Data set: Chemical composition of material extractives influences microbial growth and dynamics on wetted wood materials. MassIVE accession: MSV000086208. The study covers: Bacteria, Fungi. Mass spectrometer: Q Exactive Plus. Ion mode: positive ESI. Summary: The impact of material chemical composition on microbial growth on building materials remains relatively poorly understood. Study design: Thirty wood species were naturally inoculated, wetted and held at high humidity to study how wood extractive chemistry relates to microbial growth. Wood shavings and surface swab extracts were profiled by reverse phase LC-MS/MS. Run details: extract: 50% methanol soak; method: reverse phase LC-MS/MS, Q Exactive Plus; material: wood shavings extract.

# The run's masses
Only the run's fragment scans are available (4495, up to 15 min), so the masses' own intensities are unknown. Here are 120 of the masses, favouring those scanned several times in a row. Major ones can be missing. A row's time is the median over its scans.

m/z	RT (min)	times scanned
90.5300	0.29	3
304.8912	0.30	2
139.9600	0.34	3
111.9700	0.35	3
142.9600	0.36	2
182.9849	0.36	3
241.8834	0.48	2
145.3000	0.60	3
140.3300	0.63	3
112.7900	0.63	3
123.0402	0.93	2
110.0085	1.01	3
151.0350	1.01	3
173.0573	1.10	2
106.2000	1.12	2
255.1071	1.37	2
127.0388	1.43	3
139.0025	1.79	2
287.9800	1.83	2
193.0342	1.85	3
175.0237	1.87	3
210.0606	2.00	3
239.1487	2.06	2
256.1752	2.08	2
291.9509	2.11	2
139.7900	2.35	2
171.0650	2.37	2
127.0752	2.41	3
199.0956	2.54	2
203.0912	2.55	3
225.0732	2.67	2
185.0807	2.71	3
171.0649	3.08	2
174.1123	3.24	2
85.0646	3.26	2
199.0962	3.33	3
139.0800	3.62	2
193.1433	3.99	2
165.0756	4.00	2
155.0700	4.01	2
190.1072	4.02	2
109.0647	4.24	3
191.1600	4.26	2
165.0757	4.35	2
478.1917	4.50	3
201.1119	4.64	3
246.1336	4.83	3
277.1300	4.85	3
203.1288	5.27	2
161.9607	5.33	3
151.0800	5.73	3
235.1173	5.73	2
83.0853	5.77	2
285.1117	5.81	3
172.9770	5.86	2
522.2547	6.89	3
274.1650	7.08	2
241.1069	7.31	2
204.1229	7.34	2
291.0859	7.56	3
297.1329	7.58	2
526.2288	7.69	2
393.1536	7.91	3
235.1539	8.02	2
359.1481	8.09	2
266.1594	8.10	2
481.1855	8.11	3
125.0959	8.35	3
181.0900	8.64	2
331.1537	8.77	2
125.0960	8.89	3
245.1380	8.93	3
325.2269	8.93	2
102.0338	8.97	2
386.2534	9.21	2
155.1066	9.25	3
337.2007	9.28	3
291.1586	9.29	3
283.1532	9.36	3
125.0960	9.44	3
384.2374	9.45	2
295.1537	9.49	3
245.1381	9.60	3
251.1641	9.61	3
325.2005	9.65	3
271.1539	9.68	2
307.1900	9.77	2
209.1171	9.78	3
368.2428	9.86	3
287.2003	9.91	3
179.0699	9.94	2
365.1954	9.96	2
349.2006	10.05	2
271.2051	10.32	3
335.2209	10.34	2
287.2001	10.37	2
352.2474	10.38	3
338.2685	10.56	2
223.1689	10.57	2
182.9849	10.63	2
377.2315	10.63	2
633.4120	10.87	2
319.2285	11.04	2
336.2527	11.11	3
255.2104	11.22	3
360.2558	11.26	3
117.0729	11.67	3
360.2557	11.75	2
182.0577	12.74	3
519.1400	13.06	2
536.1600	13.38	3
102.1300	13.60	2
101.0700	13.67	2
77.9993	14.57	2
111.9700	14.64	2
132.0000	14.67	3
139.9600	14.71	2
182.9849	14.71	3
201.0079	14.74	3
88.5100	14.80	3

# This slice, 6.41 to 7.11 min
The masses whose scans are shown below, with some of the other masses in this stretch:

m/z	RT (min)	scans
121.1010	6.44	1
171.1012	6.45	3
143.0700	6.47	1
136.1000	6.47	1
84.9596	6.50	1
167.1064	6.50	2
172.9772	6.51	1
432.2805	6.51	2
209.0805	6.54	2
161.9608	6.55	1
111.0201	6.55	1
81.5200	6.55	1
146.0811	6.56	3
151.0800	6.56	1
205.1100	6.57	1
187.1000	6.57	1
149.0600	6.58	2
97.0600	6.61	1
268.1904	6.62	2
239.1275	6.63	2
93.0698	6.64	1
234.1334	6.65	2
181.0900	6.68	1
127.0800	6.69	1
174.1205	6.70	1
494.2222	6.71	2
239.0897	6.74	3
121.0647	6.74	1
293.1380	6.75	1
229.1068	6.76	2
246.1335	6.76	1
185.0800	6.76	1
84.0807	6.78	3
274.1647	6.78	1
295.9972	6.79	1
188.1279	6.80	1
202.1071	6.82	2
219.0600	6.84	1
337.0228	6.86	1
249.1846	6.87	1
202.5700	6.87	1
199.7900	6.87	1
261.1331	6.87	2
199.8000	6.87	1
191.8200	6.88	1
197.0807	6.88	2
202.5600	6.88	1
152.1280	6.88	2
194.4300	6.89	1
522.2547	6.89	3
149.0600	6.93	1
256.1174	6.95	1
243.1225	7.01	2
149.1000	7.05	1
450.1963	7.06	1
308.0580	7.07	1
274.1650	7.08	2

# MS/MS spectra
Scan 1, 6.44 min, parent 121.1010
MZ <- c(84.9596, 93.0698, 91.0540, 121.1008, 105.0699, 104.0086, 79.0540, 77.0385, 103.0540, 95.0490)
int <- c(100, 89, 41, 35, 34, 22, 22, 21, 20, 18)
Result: Tentative composition C9H13+.
Peak formulas, by exact mass: 121.1008 C9H13+ (precursor); 105.0699 C8H9+ (loss of CH4); 93.0698 C7H9+ (loss of C2H4); 91.0540 C7H7+ (loss of C2H6); 79.0540 C6H7+ (loss of C3H6); 77.0385 C6H5+ (loss of C3H8)
Chance of each structure for C9H14O [M+H-H2O]+: 2-methylocta-3,5,7-trien-2-ol, C=CC=CC=CC(C)(C)O, p=0.05; CC1(C)C=CC=CC1(C)O (in silico), p=0.05; other, p=0.90

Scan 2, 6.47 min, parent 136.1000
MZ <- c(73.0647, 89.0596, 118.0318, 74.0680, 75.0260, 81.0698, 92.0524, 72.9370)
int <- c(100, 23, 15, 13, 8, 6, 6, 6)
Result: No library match. Formula: undetermined. Small ions: 81.0698 C6H9+.

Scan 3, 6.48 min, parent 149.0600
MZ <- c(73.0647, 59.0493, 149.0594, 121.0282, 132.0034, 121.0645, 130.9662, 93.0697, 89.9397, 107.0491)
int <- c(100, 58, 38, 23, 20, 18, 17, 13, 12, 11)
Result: Composition C9H9O2+; not identified further.

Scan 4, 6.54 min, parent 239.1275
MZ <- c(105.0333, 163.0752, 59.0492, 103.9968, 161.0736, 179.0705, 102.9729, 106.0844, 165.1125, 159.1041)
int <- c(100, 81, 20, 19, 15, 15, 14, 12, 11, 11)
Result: Likely formula C13H18O4 ([M+H]+, ion C13H19O4+).
Peak formulas, by exact mass: 179.0705 C10H11O3+ (loss of C3H8O); 163.0752 C10H11O2+ (loss of C3H8O2); 105.0333 C7H5O+; 59.0492 C3H7O+
Chance of each structure for C13H18O4 [M+H]+: 2-(2-hydroxypropoxy)propyl benzoate, CC(O)COC(C)COC(=O)c1ccccc1, p=0.13; 2-(1-hydroxypropan-2-yloxy)propyl benzoate, CC(CO)OC(C)COC(=O)c1ccccc1, p=0.07; 1-(2-hydroxypropoxy)propan-2-yl benzoate, CC(O)COCC(C)OC(=O)c1ccccc1, p=0.06; other, p=0.74

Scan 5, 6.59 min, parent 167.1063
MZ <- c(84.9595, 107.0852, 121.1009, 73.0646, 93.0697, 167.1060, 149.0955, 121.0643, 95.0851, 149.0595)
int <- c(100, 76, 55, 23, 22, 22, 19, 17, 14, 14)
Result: Likely formula C10H14O2 ([M+H]+, ion C10H15O2+).
Peak formulas, by exact mass: 167.1060 C10H15O2+ (precursor); 149.0955 C10H13O+ (loss of H2O); 121.1009 C9H13+ (loss of CH2O2); 121.0643 C8H9O+ (loss of C2H6O); 107.0852 C8H11+ (loss of C2H4O2); 95.0851 C7H11+ (loss of C3H4O2); 93.0697 C7H9+ (loss of C3H6O2); 73.0646 C4H9O+ (loss of C6H6O)
Chance of each structure for C10H14O2 [M+H]+: C=C(C)C1CC(=O)C2(C)OC2C1, p=0.17; Nepetalactone, CC1=COC(=O)C2C(C)CCC12, p=0.11; Wine lactone, CC1=CC2OC(=O)C(C)C2CC1, p=0.07; other, p=0.65

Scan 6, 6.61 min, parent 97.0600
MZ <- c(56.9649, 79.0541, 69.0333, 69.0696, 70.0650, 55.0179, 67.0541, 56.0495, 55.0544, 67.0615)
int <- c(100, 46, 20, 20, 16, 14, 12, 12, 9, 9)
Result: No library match. Formula: undetermined.

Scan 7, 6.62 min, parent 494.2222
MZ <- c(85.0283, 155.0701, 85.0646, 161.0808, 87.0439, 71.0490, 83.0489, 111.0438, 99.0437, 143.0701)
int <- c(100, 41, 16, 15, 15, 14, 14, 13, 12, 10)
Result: Likely formula C21H32O12 ([M+NH4]+, ion C21H36NO12+).
Peak formulas, by exact mass: 161.0808 C7H13O4+; 155.0701 C8H11O3+; 143.0701 C7H11O3+; 111.0438 C6H7O2+; 99.0437 C5H7O2+; 87.0439 C4H7O2+; 85.0646 C5H9O+; 85.0283 C4H5O2+; 83.0489 C5H7O+; 71.0490 C4H7O+

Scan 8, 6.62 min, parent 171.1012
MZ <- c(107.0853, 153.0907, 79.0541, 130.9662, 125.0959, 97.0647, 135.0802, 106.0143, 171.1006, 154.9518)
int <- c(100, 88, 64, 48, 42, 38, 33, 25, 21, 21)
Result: Composition C9H15O3+; not identified further.
Peak formulas, by exact mass: 171.1006 C9H15O3+ (precursor); 153.0907 C9H13O2+ (loss of H2O); 135.0802 C9H11O+ (loss of 2 H2O); 125.0959 C8H13O+ (loss of CH2O2); 107.0853 C8H11+ (loss of CH2O2 + H2O); 97.0647 C6H9O+ (loss of C3H6O2); 79.0541 C6H7+ (loss of C3H8O3)

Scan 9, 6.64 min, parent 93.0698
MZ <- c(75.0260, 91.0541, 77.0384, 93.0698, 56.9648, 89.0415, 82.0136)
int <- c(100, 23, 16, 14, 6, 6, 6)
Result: Composition C7H9+; not identified further. Some main peaks are unassigned, so the spectrum may be mixed.

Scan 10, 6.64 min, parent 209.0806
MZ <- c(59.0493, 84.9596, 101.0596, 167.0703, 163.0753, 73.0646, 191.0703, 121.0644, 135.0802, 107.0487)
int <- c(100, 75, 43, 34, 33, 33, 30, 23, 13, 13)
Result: Composition C11H13O4+; not identified further.
Peak formulas, by exact mass: 191.0703 C11H11O3+ (loss of H2O); 167.0703 C9H11O3+ (loss of C2H2O); 163.0753 C10H11O2+ (loss of CH2O2); 135.0802 C9H11O+ (loss of C2H2O3); 121.0644 C8H9O+ (loss of C3H4O3); 107.0487 C7H7O+; 101.0596 C5H9O2+; 73.0646 C4H9O+; 59.0493 C3H7O+

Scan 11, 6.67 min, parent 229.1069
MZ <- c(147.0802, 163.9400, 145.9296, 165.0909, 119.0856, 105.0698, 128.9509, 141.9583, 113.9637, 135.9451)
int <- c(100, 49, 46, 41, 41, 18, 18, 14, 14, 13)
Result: Likely formula C11H16O5 ([M+H]+, ion C11H17O5+).
Peak formulas, by exact mass: 165.0909 C10H13O2+ (loss of CH2O2 + H2O); 147.0802 C10H11O+; 119.0856 C9H11+; 105.0698 C8H9+

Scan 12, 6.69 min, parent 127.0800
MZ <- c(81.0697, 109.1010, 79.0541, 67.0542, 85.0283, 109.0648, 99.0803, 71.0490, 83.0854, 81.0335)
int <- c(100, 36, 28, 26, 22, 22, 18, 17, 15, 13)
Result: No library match. Formula: undetermined.

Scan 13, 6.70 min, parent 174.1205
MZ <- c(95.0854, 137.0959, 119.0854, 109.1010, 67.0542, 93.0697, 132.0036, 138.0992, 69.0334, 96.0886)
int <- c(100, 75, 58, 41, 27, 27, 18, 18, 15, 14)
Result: Likely formula C9H16O3 ([M+H]+, ion C9H17O3+). The selected precursor is its M+1 isotope peak.

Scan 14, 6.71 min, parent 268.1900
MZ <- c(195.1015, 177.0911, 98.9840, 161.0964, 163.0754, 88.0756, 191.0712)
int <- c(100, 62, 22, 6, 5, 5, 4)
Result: Composition C15H26NO3+; not identified further.
Peak formulas, by exact mass: 195.1015 C11H15O3+ (loss of C4H11N)

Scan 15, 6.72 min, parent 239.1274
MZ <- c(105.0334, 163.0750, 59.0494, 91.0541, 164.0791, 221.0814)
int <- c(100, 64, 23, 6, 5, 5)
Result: Likely formula C13H18O4 ([M+H]+, ion C13H19O4+).
Peak formulas, by exact mass: 163.0750 C10H11O2+ (loss of C3H8O2); 105.0334 C7H5O+; 91.0541 C7H7+; 59.0494 C3H7O+
Chance of each structure for C13H18O4 [M+H]+: 2-[2-(2-methoxyethoxy)ethoxy]-1-phenylethanone, COCCOCCOCC(=O)c1ccccc1, p=0.14; 1-(2-hydroxypropoxy)propan-2-yl benzoate, CC(O)COCC(C)OC(=O)c1ccccc1, p=0.09; other, p=0.77

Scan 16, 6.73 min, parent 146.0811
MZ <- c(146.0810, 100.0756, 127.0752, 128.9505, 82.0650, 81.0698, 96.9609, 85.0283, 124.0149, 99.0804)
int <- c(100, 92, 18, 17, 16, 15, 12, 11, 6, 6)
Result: Likely formula C6H11NO3 ([M+H]+, ion C6H12NO3+). Class: Carboxylic acids and derivatives.
Peak formulas, by exact mass: 146.0810 C6H12NO3+ (precursor); 100.0756 C5H10NO+ (loss of CH2O2); 85.0283 C4H5O2+ (loss of C2H7NO); 82.0650 C5H8N+ (loss of CH2O2 + H2O)

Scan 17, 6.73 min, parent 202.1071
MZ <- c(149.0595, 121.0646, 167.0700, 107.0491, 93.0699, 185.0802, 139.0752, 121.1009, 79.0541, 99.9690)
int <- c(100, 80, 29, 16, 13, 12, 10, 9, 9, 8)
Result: Likely formula C9H12O4 ([M+NH4]+, ion C9H16NO4+).
Peak formulas, by exact mass: 185.0802 C9H13O4+ (loss of NH3); 167.0700 C9H11O3+ (loss of H2O + NH3); 149.0595 C9H9O2+ (loss of 2 H2O + NH3); 139.0752 C8H11O2+ (loss of CH5NO2); 121.0646 C8H9O+; 107.0491 C7H7O+; 93.0699 C7H9+; 79.0541 C6H7+

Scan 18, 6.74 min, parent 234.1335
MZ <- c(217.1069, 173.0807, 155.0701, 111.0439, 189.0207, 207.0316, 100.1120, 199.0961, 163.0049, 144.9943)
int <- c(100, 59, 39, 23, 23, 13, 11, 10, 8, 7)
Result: Composition C10H20NO5+; not identified further. Class: Carboxylic acids and derivatives.
Peak formulas, by exact mass: 217.1069 C10H17O5+ (loss of NH3); 199.0961 C10H15O4+ (loss of H2O + NH3); 173.0807 C8H13O4+ (loss of C2H7NO); 155.0701 C8H11O3+; 111.0439 C6H7O2+

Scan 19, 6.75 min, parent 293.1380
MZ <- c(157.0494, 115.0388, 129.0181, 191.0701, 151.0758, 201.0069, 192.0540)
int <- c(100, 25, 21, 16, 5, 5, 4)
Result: Tentative composition C16H21O5+.
Peak formulas, by exact mass: 191.0701 C11H11O3+; 157.0494 C7H9O4+; 151.0758 C9H11O2+; 129.0181 C5H5O4+; 115.0388 C5H7O3+

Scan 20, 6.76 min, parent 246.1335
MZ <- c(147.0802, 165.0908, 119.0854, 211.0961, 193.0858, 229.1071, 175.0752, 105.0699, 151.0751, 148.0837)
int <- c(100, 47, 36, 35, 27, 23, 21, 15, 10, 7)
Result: Comes out with scan 11, and together they fit one molecule, C11H16O5, as [M+H]+ there and [M+NH4]+ here. So this ion is probably C11H20NO5+.
Peak formulas, by exact mass: 229.1071 C11H17O5+ (loss of NH3); 211.0961 C11H15O4+ (loss of H2O + NH3); 193.0858 C11H13O3+ (loss of 2 H2O + NH3); 175.0752 C11H11O2+; 165.0908 C10H13O2+; 151.0751 C9H11O2+; 147.0802 C10H11O+; 119.0854 C9H11+; 105.0699 C8H9+

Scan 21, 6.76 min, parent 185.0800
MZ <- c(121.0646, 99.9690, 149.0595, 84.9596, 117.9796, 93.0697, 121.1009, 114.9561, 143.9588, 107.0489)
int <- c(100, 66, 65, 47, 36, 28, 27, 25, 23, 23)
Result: Appears at about the same time as scan 17, and the two masses fit one molecule, C9H12O4, as [M+NH4]+ there and [M+H]+ here. So this ion is probably C9H13O4+.

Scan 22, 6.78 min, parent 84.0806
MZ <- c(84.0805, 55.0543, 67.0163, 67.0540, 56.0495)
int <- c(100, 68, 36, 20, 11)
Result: Composition C5H10N+; not identified further.
Peak formulas, by exact mass: 84.0805 C5H10N+ (precursor); 67.0540 C5H7+ (loss of NH3); 56.0495 C3H6N+ (loss of C2H4); 55.0543 C4H7+ (loss of CH3N)

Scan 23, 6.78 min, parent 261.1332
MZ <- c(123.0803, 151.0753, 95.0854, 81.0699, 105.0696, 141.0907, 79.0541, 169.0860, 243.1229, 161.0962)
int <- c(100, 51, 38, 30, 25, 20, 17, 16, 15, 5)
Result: Composition C12H21O6+; not identified further.
Peak formulas, by exact mass: 243.1229 C12H19O5+ (loss of H2O); 169.0860 C9H13O3+ (loss of C3H8O3); 161.0962 C11H13O+; 151.0753 C9H11O2+; 141.0907 C8H13O2+; 123.0803 C8H11O+; 105.0696 C8H9+; 95.0854 C7H11+; 81.0699 C6H9+; 79.0541 C6H7+

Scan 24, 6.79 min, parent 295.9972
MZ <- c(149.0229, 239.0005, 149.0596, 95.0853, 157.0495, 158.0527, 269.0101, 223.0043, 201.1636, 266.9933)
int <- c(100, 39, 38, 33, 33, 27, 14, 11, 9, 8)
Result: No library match. Formula: undetermined. Small ions: 95.0853 C7H11+.

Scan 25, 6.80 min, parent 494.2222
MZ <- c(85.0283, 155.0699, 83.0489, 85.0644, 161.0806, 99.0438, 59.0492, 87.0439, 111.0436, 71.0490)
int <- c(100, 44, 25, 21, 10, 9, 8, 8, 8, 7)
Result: Likely formula C21H32O12 ([M+NH4]+, ion C21H36NO12+). Class: Organooxygen compounds.
Peak formulas, by exact mass: 161.0806 C7H13O4+; 155.0699 C8H11O3+; 111.0436 C6H7O2+; 99.0438 C5H7O2+; 87.0439 C4H7O2+; 85.0644 C5H9O+; 85.0283 C4H5O2+; 83.0489 C5H7O+; 71.0490 C4H7O+; 59.0492 C3H7O+

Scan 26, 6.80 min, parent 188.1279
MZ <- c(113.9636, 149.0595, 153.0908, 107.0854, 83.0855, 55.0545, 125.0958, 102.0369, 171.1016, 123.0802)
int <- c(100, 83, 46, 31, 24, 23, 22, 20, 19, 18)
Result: Composition C9H18NO3+; not identified further.

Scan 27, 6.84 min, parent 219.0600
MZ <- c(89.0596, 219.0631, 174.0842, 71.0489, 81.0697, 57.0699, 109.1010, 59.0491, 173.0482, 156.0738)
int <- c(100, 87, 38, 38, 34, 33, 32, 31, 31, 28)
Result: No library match. Formula: undetermined. Small ions: 89.0596 C4H9O2+, 59.0491 C3H7O+.

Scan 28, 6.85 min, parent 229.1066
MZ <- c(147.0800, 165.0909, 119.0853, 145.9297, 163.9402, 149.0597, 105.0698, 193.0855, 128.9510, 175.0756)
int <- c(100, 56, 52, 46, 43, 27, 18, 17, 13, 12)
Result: Likely formula C11H16O5 ([M+H]+, ion C11H17O5+).
Peak formulas, by exact mass: 193.0855 C11H13O3+ (loss of 2 H2O); 175.0756 C11H11O2+ (loss of 3 H2O); 165.0909 C10H13O2+ (loss of CH2O2 + H2O); 149.0597 C9H9O2+; 147.0800 C10H11O+; 119.0853 C9H11+; 105.0698 C8H9+

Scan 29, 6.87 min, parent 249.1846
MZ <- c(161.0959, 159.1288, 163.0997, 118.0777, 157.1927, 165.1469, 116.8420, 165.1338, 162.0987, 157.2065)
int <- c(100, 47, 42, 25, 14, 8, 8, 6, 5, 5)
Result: Composition C16H25O2+; not identified further. May be an in-source fragment.
Peak formulas, by exact mass: 161.0959 C11H13O+ (loss of C5H12O); 118.0777 C9H10+•

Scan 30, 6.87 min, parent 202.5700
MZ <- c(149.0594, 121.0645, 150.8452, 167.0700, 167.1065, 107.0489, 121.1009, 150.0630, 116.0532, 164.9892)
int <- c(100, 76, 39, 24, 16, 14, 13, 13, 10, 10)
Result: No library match. Formula: undetermined.

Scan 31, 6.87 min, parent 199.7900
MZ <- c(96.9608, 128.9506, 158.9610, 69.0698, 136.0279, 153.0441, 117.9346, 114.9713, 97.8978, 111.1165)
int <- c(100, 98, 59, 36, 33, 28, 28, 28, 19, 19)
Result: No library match. Formula: undetermined.

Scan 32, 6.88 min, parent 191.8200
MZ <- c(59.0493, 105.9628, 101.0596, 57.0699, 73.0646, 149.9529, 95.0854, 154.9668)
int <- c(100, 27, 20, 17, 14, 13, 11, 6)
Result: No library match. Formula: undetermined.

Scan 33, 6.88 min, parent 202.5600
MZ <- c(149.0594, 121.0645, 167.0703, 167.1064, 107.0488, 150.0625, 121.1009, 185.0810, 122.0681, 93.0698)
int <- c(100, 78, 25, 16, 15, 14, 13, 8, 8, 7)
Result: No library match. Formula: undetermined.

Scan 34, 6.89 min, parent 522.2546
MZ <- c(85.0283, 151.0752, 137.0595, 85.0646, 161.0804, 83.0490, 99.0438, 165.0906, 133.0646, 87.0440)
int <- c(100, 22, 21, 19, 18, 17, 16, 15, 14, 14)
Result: Tentative composition C23H40NO12+.
Peak formulas, by exact mass: 165.0906 C10H13O2+; 161.0804 C7H13O4+; 151.0752 C9H11O2+; 137.0595 C8H9O2+; 133.0646 C9H9O+; 99.0438 C5H7O2+; 87.0440 C4H7O2+; 85.0646 C5H9O+; 85.0283 C4H5O2+; 83.0490 C5H7O+

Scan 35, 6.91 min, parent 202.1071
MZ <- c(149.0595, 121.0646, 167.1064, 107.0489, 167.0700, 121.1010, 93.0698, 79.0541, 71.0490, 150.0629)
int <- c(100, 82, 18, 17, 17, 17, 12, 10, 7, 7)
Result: Likely formula C9H12O4 ([M+NH4]+, ion C9H16NO4+).
Peak formulas, by exact mass: 167.0700 C9H11O3+ (loss of H2O + NH3); 149.0595 C9H9O2+ (loss of 2 H2O + NH3); 121.0646 C8H9O+; 107.0489 C7H7O+; 93.0698 C7H9+; 79.0541 C6H7+; 71.0490 C4H7O+

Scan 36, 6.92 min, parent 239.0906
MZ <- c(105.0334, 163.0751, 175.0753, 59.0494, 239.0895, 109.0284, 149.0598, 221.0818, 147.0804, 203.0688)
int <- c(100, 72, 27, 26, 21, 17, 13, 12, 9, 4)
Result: Tentative composition C12H15O5+. Another ion of the same compound would help confirm this.
Peak formulas, by exact mass: 239.0895 C12H15O5+ (precursor); 175.0753 C11H11O2+ (loss of CH2O2 + H2O); 163.0751 C10H11O2+ (loss of C2H4O3); 149.0598 C9H9O2+ (loss of C3H6O3); 147.0804 C10H11O+ (loss of C2H4O4); 109.0284 C6H5O2+; 105.0334 C7H5O+; 59.0494 C3H7O+

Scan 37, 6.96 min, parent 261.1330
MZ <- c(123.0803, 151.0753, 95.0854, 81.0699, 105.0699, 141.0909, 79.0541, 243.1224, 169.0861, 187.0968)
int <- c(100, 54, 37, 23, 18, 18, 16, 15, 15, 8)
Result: Composition C12H21O6+; not identified further.
Peak formulas, by exact mass: 243.1224 C12H19O5+ (loss of H2O); 187.0968 C9H15O4+ (loss of C3H6O2); 169.0861 C9H13O3+ (loss of C3H8O3); 151.0753 C9H11O2+; 141.0909 C8H13O2+; 123.0803 C8H11O+; 105.0699 C8H9+; 95.0854 C7H11+; 81.0699 C6H9+; 79.0541 C6H7+

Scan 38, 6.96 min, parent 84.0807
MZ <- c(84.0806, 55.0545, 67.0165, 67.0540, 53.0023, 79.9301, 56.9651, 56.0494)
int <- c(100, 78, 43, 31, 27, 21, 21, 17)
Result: Composition C5H10N+; not identified further.
Peak formulas, by exact mass: 84.0806 C5H10N+ (precursor); 67.0540 C5H7+ (loss of NH3); 56.0494 C3H6N+ (loss of C2H4); 55.0545 C4H7+ (loss of CH3N)
Chance of each structure: Isovaleramide, CC(C)CC(N)=O as [M+H-H2O]+, p=0.13; 1,2,3,6-Tetrahydropyridine, C1=CCNCC1 as [M+H]+, p=0.04; N-Butylformamide, CCCCNC=O as [M+H-H2O]+, p=0.03; other, p=0.80

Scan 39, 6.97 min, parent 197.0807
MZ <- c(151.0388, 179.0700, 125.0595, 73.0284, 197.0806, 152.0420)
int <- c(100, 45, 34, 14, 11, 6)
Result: Tentatively beta-Hydroxypropiovanillone, COc1cc(C(=O)CCO)ccc1O (C10H12O4, [M+H]+). Class: Organooxygen compounds.
Peak formulas, by exact mass: 197.0806 C10H13O4+ (precursor); 179.0700 C10H11O3+ (loss of H2O); 151.0388 C8H7O3+ (loss of C2H6O); 125.0595 C7H9O2+ (loss of C3H4O2); 73.0284 C3H5O2+
Chance of each structure for C10H12O4 [M+H]+: beta-Hydroxypropiovanillone, COc1cc(C(=O)CCO)ccc1O, p=0.58; 3-hydroxy-1-(3-hydroxy-4-methoxyphenyl)propan-1-one, COc1ccc(C(=O)CCO)cc1O, p=0.03; other, p=0.39

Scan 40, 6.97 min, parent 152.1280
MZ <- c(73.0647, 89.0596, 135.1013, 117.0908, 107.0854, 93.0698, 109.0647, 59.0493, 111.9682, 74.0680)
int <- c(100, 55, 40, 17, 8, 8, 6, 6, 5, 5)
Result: Tentatively 2-(2-Ethoxyethoxy)ethanol, CCOCCOCCO (C6H14O3, [M+NH4]+).
Peak formulas, by exact mass: 135.1013 C6H15O3+ (loss of NH3); 117.0908 C6H13O2+ (loss of H2O + NH3); 89.0596 C4H9O2+; 73.0647 C4H9O+; 59.0493 C3H7O+
Chance of each structure for C6H14O3 [M+NH4]+: 2-(2-Ethoxyethoxy)ethanol, CCOCCOCCO, p=0.50; other, p=0.50

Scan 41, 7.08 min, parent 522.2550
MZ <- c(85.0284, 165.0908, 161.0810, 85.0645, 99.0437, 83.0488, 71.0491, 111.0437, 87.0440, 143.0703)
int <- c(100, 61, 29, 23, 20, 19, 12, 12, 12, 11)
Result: Tentative composition C23H40NO12+.
Peak formulas, by exact mass: 165.0908 C10H13O2+; 161.0810 C7H13O4+; 143.0703 C7H11O3+; 111.0437 C6H7O2+; 99.0437 C5H7O2+; 87.0440 C4H7O2+; 85.0645 C5H9O+; 85.0284 C4H5O2+; 83.0488 C5H7O+; 71.0491 C4H7O+

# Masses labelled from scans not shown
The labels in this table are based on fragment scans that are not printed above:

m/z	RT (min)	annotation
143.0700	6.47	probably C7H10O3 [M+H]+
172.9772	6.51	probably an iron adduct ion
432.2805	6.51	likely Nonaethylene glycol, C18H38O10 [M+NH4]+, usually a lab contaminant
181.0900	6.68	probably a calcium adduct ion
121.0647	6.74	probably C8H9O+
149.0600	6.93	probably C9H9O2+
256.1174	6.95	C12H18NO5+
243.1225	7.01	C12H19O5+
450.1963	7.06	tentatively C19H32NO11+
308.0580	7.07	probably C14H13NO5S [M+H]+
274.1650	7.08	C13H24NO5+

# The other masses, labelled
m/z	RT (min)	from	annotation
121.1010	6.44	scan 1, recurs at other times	tentatively C9H13+ (perhaps background, or a peak's tail)
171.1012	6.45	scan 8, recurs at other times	C9H15O3+ (perhaps background, or a peak's tail)
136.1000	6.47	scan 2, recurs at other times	no label (perhaps background, or a peak's tail)
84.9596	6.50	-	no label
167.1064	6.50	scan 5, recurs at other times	probably C10H14O2 [M+H]+ (perhaps background, or a peak's tail)
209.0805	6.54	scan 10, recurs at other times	C11H13O4+ (perhaps background, or a peak's tail)
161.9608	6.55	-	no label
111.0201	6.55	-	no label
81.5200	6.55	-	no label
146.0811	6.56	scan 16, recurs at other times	probably C6H11NO3 [M+H]+ (perhaps background, or a peak's tail)
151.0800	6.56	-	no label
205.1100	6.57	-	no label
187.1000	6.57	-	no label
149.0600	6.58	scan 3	probably C9H9O2+
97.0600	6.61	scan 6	no label
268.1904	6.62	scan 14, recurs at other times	C15H26NO3+ (perhaps background, or a peak's tail)
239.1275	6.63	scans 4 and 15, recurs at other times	probably C13H18O4 [M+H]+ (perhaps background, or a peak's tail)
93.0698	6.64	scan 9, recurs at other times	probably C7H9+ (the spectrum may be mixed) (perhaps background, or a peak's tail)
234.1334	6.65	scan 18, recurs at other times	C10H20NO5+ (perhaps background, or a peak's tail)
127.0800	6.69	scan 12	no label
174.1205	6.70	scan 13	perhaps an isotope peak of C9H17O3+
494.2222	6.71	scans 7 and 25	probably C21H32O12 [M+NH4]+
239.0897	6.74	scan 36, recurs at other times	tentatively C12H15O5+ (perhaps background, or a peak's tail)
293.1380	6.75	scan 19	tentatively C16H21O5+
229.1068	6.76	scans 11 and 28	probably C11H16O5 [M+H]+
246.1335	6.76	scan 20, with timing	probably [M+NH4]+ of the molecule that gives 229.1068 (C11H16O5)
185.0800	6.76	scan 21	probably C9H12O4 [M+H]+
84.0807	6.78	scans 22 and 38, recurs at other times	C5H10N+ (perhaps background, or a peak's tail)
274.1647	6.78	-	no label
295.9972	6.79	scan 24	no label
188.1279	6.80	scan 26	probably C9H18NO3+
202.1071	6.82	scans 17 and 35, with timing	probably [M+NH4]+ of the molecule that gives 185.0800 (C9H12O4)
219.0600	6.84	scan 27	no label
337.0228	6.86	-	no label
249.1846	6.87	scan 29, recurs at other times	C16H25O2+ (perhaps background, or a peak's tail)
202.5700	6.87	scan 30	no label
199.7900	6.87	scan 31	no label
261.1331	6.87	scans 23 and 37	C12H21O6+
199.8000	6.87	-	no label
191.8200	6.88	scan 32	no label
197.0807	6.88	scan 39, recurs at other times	tentatively beta-Hydroxypropiovanillone, C10H12O4 [M+H]+ (perhaps background, or a peak's tail)
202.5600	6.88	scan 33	no label
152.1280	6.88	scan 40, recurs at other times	tentatively 2-(2-Ethoxyethoxy)ethanol, C6H14O3 [M+NH4]+, usually a lab contaminant (perhaps background, or a peak's tail)
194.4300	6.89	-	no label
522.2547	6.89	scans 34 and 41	tentatively C23H40NO12+
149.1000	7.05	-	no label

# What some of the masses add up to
- At 6.76 min, 2 masses probably come from one molecule, C11H16O5: 229.1068 [M+H]+ and 246.1335 [M+NH4]+.
- At 6.76 min, 2 masses probably come from one molecule, C9H12O4: 185.0800 [M+H]+ and 202.1071 [M+NH4]+.